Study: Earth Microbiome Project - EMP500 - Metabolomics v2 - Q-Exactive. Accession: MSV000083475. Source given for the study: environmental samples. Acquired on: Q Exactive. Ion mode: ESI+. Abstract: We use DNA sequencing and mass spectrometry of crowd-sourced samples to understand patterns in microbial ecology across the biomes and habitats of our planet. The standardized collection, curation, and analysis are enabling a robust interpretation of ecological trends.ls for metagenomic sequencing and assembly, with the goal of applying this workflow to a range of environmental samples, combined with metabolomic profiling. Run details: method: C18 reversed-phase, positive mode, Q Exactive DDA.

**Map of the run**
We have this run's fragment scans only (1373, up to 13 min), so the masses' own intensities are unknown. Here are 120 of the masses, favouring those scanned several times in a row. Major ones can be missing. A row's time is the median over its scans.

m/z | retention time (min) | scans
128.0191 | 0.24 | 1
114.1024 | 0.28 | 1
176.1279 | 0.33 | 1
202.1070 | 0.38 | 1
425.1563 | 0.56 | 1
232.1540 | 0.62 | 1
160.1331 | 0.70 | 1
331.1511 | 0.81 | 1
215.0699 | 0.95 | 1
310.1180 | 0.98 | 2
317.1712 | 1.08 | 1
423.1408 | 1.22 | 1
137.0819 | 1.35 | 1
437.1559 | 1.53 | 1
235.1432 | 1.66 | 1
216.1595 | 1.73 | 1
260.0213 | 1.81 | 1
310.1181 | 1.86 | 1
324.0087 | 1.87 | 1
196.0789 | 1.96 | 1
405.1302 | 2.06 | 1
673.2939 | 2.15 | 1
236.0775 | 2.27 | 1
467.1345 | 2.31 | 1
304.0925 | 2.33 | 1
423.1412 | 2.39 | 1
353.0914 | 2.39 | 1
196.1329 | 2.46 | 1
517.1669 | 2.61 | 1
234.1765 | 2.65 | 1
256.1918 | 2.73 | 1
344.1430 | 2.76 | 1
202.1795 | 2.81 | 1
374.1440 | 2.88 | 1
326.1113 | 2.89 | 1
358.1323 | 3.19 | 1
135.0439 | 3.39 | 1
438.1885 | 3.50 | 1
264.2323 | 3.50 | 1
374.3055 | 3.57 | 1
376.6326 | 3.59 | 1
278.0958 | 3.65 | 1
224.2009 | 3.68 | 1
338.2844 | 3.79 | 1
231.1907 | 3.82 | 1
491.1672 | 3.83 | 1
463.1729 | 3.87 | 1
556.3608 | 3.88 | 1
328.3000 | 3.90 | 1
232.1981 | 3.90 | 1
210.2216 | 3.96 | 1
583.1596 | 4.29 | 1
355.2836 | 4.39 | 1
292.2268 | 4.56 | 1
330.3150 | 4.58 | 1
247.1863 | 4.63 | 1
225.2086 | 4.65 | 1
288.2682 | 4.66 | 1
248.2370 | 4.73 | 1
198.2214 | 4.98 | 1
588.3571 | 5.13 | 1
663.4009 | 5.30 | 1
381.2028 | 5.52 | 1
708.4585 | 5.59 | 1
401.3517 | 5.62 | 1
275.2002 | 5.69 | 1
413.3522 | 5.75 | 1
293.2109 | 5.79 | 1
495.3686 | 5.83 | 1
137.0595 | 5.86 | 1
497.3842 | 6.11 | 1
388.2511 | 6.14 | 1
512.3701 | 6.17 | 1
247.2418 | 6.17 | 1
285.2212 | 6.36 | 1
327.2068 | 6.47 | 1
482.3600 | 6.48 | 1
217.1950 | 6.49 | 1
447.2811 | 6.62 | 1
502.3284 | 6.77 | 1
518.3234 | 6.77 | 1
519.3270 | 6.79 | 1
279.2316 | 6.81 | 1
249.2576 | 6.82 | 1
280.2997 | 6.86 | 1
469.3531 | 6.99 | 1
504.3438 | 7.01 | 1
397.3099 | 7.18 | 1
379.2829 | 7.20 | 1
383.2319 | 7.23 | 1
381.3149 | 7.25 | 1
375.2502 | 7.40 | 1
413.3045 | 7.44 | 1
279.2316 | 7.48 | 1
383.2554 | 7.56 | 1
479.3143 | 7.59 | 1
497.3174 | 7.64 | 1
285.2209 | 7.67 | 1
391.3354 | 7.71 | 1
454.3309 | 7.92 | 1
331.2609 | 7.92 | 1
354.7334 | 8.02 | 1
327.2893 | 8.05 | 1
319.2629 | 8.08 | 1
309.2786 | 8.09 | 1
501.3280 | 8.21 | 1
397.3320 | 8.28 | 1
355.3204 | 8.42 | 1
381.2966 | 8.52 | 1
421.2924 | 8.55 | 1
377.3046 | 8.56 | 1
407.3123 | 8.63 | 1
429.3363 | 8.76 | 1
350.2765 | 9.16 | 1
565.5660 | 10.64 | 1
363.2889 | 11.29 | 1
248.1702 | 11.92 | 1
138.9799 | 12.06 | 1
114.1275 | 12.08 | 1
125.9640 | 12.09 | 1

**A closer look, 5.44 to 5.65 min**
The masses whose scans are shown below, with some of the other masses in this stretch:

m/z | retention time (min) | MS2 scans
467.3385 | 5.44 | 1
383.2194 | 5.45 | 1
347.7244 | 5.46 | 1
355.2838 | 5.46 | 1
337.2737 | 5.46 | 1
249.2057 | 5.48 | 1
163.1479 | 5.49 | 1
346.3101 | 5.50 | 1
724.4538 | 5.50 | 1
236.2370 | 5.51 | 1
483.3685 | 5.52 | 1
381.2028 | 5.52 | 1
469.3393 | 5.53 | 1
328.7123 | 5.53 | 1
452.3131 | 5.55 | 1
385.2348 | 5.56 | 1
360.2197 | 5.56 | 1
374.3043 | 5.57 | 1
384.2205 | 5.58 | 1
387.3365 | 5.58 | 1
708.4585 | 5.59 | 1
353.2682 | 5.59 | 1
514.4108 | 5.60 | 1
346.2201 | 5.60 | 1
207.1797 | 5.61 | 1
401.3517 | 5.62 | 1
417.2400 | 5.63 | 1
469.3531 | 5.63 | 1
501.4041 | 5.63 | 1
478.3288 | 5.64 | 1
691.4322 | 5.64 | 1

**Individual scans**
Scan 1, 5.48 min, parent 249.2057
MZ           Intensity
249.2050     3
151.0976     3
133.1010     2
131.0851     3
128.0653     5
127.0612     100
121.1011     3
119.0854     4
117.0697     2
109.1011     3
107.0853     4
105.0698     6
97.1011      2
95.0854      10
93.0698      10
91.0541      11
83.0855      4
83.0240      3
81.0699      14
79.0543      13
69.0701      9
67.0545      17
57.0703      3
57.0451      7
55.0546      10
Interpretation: Tentative composition C13H29O4+. This spectrum alone may not be enough to confirm it. Some main peaks are unassigned, so the spectrum may be mixed.

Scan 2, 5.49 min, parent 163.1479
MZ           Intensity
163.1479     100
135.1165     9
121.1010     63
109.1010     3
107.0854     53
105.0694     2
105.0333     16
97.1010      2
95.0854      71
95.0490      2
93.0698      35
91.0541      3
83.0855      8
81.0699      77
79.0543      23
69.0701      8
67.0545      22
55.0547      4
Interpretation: Composition C12H19+; not identified further.
Peak formulas, by exact mass:
55.0547: C4H7+
67.0545: C5H7+ loss of C7H12
69.0701: C5H9+ loss of C7H10
79.0543: C6H7+ loss of C6H12
81.0699: C6H9+ loss of C6H10
83.0855: C6H11+ loss of C6H8
91.0541: C7H7+ loss of C5H12
93.0698: C7H9+ loss of C5H10
95.0854: C7H11+ loss of C5H8
107.0854: C8H11+ loss of C4H8
135.1165: C10H15+ loss of C2H4
163.1479: C12H19+ (precursor)

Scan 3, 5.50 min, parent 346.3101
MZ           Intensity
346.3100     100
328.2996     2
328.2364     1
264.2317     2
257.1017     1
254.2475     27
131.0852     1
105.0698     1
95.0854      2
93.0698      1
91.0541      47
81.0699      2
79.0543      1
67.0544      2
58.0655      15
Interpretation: [M]+ of C23H40NO; a weak lead is CC(=O)CCCCCCCCCCCC[N+](C)(C)Cc1ccccc1 or something close to it. Class: Benzene and substituted derivatives.
Peak formulas, by exact mass:
58.0655: C3H8N+
91.0541: C7H7+
254.2475: C16H32NO+ loss of C7H8
264.2317: C17H30NO+ loss of C6H10
346.3100: C23H40NO+ (precursor)

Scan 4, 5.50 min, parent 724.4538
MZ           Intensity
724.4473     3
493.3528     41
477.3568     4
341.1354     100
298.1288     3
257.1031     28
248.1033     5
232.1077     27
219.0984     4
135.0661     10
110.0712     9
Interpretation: Small ions: 135.0661 C6H7N4+, 110.0712 C5H8N3+.

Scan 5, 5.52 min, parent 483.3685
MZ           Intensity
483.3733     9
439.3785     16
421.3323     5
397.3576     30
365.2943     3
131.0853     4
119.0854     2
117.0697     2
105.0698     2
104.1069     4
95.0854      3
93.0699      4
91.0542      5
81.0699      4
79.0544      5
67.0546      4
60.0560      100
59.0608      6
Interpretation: Tentative composition C28H51O6+. A better scan would help confirm this.
Peak formulas, by exact mass:
79.0544: C6H7+
81.0699: C6H9+
91.0542: C7H7+
439.3785: C27H51O4+ loss of CO2
483.3733: C28H51O6+ (precursor)

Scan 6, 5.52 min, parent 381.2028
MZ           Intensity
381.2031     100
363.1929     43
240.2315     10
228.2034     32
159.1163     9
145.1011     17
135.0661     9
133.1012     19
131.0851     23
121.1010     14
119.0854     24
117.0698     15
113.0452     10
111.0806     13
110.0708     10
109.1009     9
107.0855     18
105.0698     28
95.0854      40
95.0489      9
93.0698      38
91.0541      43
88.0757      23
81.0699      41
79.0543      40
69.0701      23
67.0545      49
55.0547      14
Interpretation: Formula candidates: C20H25N6O2+ 0.17. Losses from the precursor: H2O to 363.1929. Small ions: 159.1163 C12H15+, 145.1011 C11H13+, 135.0661 C6H7N4+, 133.1012 C10H13+, 131.0851 C10H11+, 119.0854 C9H11+, 117.0698 C9H9+, 111.0806 C7H11O+, 110.0708 C5H8N3+, 109.1009 C8H13+, 107.0855 C8H11+, 105.0698 C8H9+, 95.0854 C7H11+, 95.0489 C6H7O+, 93.0698 C7H9+, 91.0541 C7H7+, 88.0757 C4H10NO+, 81.0699 C6H9+, 79.0543 C6H7+, 69.0701 C5H9+, 67.0545 C5H7+. Commonly read as 110.0708 (histidine immonium), 91.0541 (benzyl or tropylium), though other structures fit.

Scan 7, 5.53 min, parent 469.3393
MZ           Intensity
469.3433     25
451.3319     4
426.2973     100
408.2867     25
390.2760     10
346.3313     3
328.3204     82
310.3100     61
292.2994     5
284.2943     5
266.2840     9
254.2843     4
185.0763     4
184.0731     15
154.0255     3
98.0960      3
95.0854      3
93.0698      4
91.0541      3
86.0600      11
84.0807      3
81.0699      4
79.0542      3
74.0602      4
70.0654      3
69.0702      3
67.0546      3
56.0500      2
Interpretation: Tentative composition C22H50N2O6P+. Another ion of the same compound would help confirm this.
Peak formulas, by exact mass:
74.0602: C3H8NO+
86.0600: C4H8NO+
184.0731: C5H15NO4P+
254.2843: C17H36N+
266.2840: C18H36N+
284.2943: C18H38NO+
292.2994: C20H38N+
310.3100: C20H40NO+
328.3204: C20H42NO2+
390.2760: C20H41NO4P+
408.2867: C20H43NO5P+ loss of C2H7NO
426.2973: C20H45NO6P+ loss of C2H5N
469.3433: C22H50N2O6P+ (precursor)

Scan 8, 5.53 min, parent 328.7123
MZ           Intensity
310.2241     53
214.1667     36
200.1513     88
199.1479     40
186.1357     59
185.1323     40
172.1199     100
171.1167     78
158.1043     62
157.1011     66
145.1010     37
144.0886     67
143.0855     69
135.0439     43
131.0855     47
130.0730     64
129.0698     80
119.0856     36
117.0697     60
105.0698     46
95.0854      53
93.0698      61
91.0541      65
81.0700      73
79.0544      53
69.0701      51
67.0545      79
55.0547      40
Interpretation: Small ions: 119.0856 C9H11+, 117.0697 C9H9+, 105.0698 C8H9+, 95.0854 C7H11+, 93.0698 C7H9+, 91.0541 C7H7+, 81.0700 C6H9+, 79.0544 C6H7+, 69.0701 C5H9+, 67.0545 C5H7+. Commonly read as 91.0541 (benzyl or tropylium), though other structures fit.

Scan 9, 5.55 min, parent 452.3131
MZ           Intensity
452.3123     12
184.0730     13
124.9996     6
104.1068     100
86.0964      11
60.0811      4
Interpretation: C22H47NO6P+; most likely C22H46NO6P as [M+H]+. No structure assigned.
Peak formulas, by exact mass:
86.0964: C5H12N+
104.1068: C5H14NO+
124.9996: C2H6O4P+
184.0730: C5H15NO4P+
452.3123: C22H47NO6P+ (precursor)

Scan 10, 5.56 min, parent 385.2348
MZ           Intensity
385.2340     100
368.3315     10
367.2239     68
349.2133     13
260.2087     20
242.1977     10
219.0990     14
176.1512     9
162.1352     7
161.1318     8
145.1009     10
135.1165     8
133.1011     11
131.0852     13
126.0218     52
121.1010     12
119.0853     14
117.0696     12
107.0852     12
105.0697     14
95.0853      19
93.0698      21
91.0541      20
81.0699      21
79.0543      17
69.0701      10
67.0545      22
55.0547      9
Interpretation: C22H34NaO4+; most likely C22H34O4 as [M+Na]+. No structure assigned.
Peak formulas, by exact mass:
55.0547: C4H7+
67.0545: C5H7+
69.0701: C5H9+
79.0543: C6H7+
81.0699: C6H9+
91.0541: C7H7+
93.0698: C7H9+
95.0853: C7H11+
105.0697: C8H9+
107.0852: C8H11+
117.0696: C9H9+
119.0853: C9H11+
131.0852: C10H11+
133.1011: C10H13+
135.1165: C10H15+
145.1009: C11H13+
161.1318: C12H17+
219.0990: C11H16NaO3+
367.2239: C22H32NaO3+ loss of H2O
385.2340: C22H34NaO4+ (precursor)

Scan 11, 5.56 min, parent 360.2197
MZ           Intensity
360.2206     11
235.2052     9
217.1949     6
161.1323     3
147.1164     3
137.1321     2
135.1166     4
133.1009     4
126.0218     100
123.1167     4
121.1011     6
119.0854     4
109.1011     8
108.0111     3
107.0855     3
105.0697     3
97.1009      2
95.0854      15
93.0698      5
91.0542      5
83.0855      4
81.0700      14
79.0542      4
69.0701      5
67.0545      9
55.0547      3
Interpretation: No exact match. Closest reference: FA 18:2 amide of taurine ([M+H]+ 388.2516), shifted by -28.0313 (-C2H4). Ion C18H34NO4S+, neutral C18H33NO4S. Suggests C2H4 fewer (chain two carbons shorter).
Peak formulas, by exact mass:
55.0547: C4H7+
67.0545: C5H7+
69.0701: C5H9+
79.0542: C6H7+
81.0700: C6H9+
83.0855: C6H11+
91.0542: C7H7+
93.0698: C7H9+
95.0854: C7H11+
97.1009: C7H13+
105.0697: C8H9+
107.0855: C8H11+
108.0111: C2H6NO2S+
109.1011: C8H13+
119.0854: C9H11+
123.1167: C9H15+
126.0218: C2H8NO3S+
133.1009: C10H13+
135.1166: C10H15+
137.1321: C10H17+
147.1164: C11H15+
161.1323: C12H17+
217.1949: C16H25+
235.2052: C16H27O+
360.2206: C18H34NO4S+ (precursor)

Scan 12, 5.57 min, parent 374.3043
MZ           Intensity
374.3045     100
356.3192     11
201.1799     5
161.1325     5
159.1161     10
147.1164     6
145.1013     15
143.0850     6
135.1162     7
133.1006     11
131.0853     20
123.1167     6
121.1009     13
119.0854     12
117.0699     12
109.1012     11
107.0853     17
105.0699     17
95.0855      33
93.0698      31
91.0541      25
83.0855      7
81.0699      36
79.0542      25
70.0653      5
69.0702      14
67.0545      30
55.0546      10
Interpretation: Composition C24H40NO2+; not identified further.
Peak formulas, by exact mass:
55.0546: C4H7+
67.0545: C5H7+
69.0702: C5H9+
70.0653: C4H8N+
79.0542: C6H7+
81.0699: C6H9+
83.0855: C6H11+
91.0541: C7H7+
93.0698: C7H9+
95.0855: C7H11+
105.0699: C8H9+
107.0853: C8H11+
109.1012: C8H13+
117.0699: C9H9+
119.0854: C9H11+
123.1167: C9H15+
131.0853: C10H11+
133.1006: C10H13+
135.1162: C10H15+
143.0850: C11H11+
145.1013: C11H13+
147.1164: C11H15+
159.1161: C12H15+
161.1325: C12H17+
374.3045: C24H40NO2+ (precursor)

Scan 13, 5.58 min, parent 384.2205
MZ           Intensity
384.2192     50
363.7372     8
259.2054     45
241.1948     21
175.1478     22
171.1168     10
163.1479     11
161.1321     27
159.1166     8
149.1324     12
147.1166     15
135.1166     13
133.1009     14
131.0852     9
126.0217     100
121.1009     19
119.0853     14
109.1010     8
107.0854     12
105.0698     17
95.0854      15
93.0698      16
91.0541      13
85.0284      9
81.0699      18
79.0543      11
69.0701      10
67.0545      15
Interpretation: Tentatively the lipid FA 18:4 amide of taurine (C20H33NO4S, [M+H]+).
Peak formulas, by exact mass:
67.0545: C5H7+
69.0701: C5H9+
79.0543: C6H7+
81.0699: C6H9+
85.0284: C4H5O2+
91.0541: C7H7+
93.0698: C7H9+
95.0854: C7H11+
105.0698: C8H9+
107.0854: C8H11+
109.1010: C8H13+
119.0853: C9H11+
126.0217: C2H8NO3S+
131.0852: C10H11+
133.1009: C10H13+
135.1166: C10H15+
147.1166: C11H15+
149.1324: C11H17+
159.1166: C12H15+
161.1321: C12H17+
163.1479: C12H19+
171.1168: C13H15+
175.1478: C13H19+
241.1948: C18H25+
259.2054: C18H27O+
384.2192: C20H34NO4S+ (precursor)

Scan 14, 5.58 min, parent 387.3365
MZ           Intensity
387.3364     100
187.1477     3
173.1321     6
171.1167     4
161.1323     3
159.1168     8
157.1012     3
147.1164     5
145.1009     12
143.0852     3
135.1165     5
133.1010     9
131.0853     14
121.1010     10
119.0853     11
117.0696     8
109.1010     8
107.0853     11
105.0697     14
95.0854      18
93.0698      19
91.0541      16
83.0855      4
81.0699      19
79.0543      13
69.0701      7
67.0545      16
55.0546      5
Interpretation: Tentative composition C25H43N2O+. Another ion of the same compound would help confirm this.
Peak formulas, by exact mass:
55.0546: C4H7+
67.0545: C5H7+
69.0701: C5H9+
79.0543: C6H7+
81.0699: C6H9+
83.0855: C6H11+
91.0541: C7H7+
93.0698: C7H9+
95.0854: C7H11+
105.0697: C8H9+
107.0853: C8H11+
109.1010: C8H13+
117.0696: C9H9+
119.0853: C9H11+
131.0853: C10H11+
133.1010: C10H13+
135.1165: C10H15+
143.0852: C11H11+
145.1009: C11H13+
147.1164: C11H15+
157.1012: C12H13+
159.1168: C12H15+
161.1323: C12H17+
171.1167: C13H15+
173.1321: C13H17+
187.1477: C14H19+
387.3364: C25H43N2O+ (precursor)

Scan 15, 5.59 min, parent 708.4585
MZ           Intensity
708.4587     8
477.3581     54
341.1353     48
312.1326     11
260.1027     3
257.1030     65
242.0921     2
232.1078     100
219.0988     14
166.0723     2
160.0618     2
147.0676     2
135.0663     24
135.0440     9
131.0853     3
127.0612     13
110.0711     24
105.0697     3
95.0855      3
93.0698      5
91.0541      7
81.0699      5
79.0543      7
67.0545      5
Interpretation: Small ions: 135.0663 C6H7N4+, 110.0711 C5H8N3+, 93.0698 C7H9+, 91.0541 C7H7+, 81.0699 C6H9+, 79.0543 C6H7+, 67.0545 C5H7+. Commonly read as 110.0711 (histidine immonium), though other structures fit.

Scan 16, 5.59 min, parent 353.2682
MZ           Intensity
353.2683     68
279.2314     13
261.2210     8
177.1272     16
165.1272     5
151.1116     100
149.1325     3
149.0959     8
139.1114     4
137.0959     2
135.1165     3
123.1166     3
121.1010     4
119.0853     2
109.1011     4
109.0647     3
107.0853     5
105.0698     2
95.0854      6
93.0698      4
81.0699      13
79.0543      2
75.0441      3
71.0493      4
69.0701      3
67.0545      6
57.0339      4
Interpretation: Composition C21H37O4+; not identified further.
Peak formulas, by exact mass:
67.0545: C5H7+
71.0493: C4H7O+
81.0699: C6H9+
93.0698: C7H9+
95.0854: C7H11+
107.0853: C8H11+
109.1011: C8H13+
139.1114: C9H15O+
149.0959: C10H13O+
151.1116: C10H15O+
165.1272: C11H17O+
177.1272: C12H17O+
261.2210: C18H29O+ loss of C3H8O3
279.2314: C18H31O2+ loss of C3H6O2
353.2683: C21H37O4+ (precursor)

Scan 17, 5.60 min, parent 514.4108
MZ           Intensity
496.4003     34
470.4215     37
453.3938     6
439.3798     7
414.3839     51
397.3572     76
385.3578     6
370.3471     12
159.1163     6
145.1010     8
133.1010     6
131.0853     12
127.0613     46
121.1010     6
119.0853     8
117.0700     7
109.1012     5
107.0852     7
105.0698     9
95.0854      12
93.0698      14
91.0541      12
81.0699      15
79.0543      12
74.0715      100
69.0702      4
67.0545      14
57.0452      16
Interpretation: Formula candidates: C30H52N5O2+ 0.86. Top candidate: [M+H]+ of C30H51N5O2. Assuming C30H52N5O2+: assigned ions: 496.4003 C30H50N5O+, 470.4215 C29H52N5+, 453.3938 C29H49N4+, 439.3798 C28H47N4+, 414.3839 C27H48N3+, 397.3572 C27H45N2+, 385.3578 C26H45N2+, 370.3471 C26H44N+, 159.1163 C12H15+, 145.1010 C11H13+, 133.1010 C10H13+, 131.0853 C10H11+, 127.0613 C4H7N4O+, 119.0853 C9H11+, 117.0700 C9H9+, 109.1012 C8H13+, 107.0852 C8H11+, 105.0698 C8H9+, 95.0854 C7H11+, 93.0698 C7H9+, 91.0541 C7H7+, 81.0699 C6H9+, 79.0543 C6H7+, 69.0702 C5H9+, 67.0545 C5H7+, 57.0452 C2H5N2+. Losses from the precursor: H2O to 496.4003, CO2 to 470.4215.

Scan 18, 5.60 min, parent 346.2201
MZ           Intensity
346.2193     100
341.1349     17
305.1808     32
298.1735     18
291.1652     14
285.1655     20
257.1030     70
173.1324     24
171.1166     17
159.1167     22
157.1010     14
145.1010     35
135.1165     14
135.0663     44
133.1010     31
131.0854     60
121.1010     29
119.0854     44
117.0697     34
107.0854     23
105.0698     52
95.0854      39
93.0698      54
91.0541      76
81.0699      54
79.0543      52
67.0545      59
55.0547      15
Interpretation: Small ions: 173.1324 C13H17+, 171.1166 C13H15+, 159.1167 C12H15+, 157.1010 C12H13+, 145.1010 C11H13+, 135.1165 C10H15+, 135.0663 C6H7N4+, 133.1010 C10H13+, 131.0854 C10H11+, 119.0854 C9H11+, 117.0697 C9H9+, 107.0854 C8H11+, 105.0698 C8H9+, 95.0854 C7H11+, 93.0698 C7H9+, 91.0541 C7H7+, 81.0699 C6H9+, 79.0543 C6H7+, 67.0545 C5H7+. Commonly read as 91.0541 (benzyl or tropylium), though other structures fit.

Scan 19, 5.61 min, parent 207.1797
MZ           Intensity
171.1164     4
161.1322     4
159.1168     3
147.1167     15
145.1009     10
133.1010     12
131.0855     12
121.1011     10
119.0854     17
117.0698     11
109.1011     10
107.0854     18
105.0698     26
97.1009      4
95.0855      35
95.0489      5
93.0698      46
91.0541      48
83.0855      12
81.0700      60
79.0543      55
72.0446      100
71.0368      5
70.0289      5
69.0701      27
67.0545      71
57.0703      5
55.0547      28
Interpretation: Unassigned.

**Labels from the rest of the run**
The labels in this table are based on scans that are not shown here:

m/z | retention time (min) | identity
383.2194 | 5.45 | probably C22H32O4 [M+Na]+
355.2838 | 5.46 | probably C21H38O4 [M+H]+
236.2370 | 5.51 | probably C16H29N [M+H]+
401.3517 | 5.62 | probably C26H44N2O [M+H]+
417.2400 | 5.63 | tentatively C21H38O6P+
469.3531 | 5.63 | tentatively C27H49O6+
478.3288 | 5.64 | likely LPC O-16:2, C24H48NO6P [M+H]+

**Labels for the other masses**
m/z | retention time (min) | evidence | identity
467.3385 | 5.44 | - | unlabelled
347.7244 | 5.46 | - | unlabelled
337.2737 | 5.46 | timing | probably [M+H-H2O]+ of the molecule that gives 355.2838 (C21H38O4)
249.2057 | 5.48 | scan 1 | tentatively C13H29O4+ (the spectrum may be mixed)
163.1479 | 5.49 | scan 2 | C12H19+
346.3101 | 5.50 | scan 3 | tentatively CC(=O)CCCCCCCCCCCC[N+](C)(C)Cc1ccccc1 or an isomer, C23H40NO [M]+, usually a lab contaminant
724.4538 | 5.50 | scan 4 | unlabelled
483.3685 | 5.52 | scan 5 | tentatively C28H51O6+
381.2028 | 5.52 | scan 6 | unlabelled
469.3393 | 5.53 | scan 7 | tentatively C22H50N2O6P+
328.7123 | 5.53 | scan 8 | unlabelled
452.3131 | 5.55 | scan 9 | probably C22H46NO6P [M+H]+
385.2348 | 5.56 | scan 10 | probably C22H34O4 [M+Na]+
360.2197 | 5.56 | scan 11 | probably C18H33NO4S [M+H]+
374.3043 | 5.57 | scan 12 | C24H40NO2+
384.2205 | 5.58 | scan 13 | tentatively FA 18:4 amide of taurine, C20H33NO4S [M+H]+
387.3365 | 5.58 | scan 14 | tentatively C25H43N2O+
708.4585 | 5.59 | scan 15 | unlabelled
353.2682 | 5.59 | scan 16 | C21H37O4+
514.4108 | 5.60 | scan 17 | unlabelled
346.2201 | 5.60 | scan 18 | unlabelled
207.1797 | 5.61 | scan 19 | unlabelled
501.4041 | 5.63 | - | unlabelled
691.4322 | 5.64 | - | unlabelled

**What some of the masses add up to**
- At 5.46 min, 2 masses probably come from one molecule, C21H38O4: 355.2838 [M+H]+ and 337.2737 [M+H-H2O]+.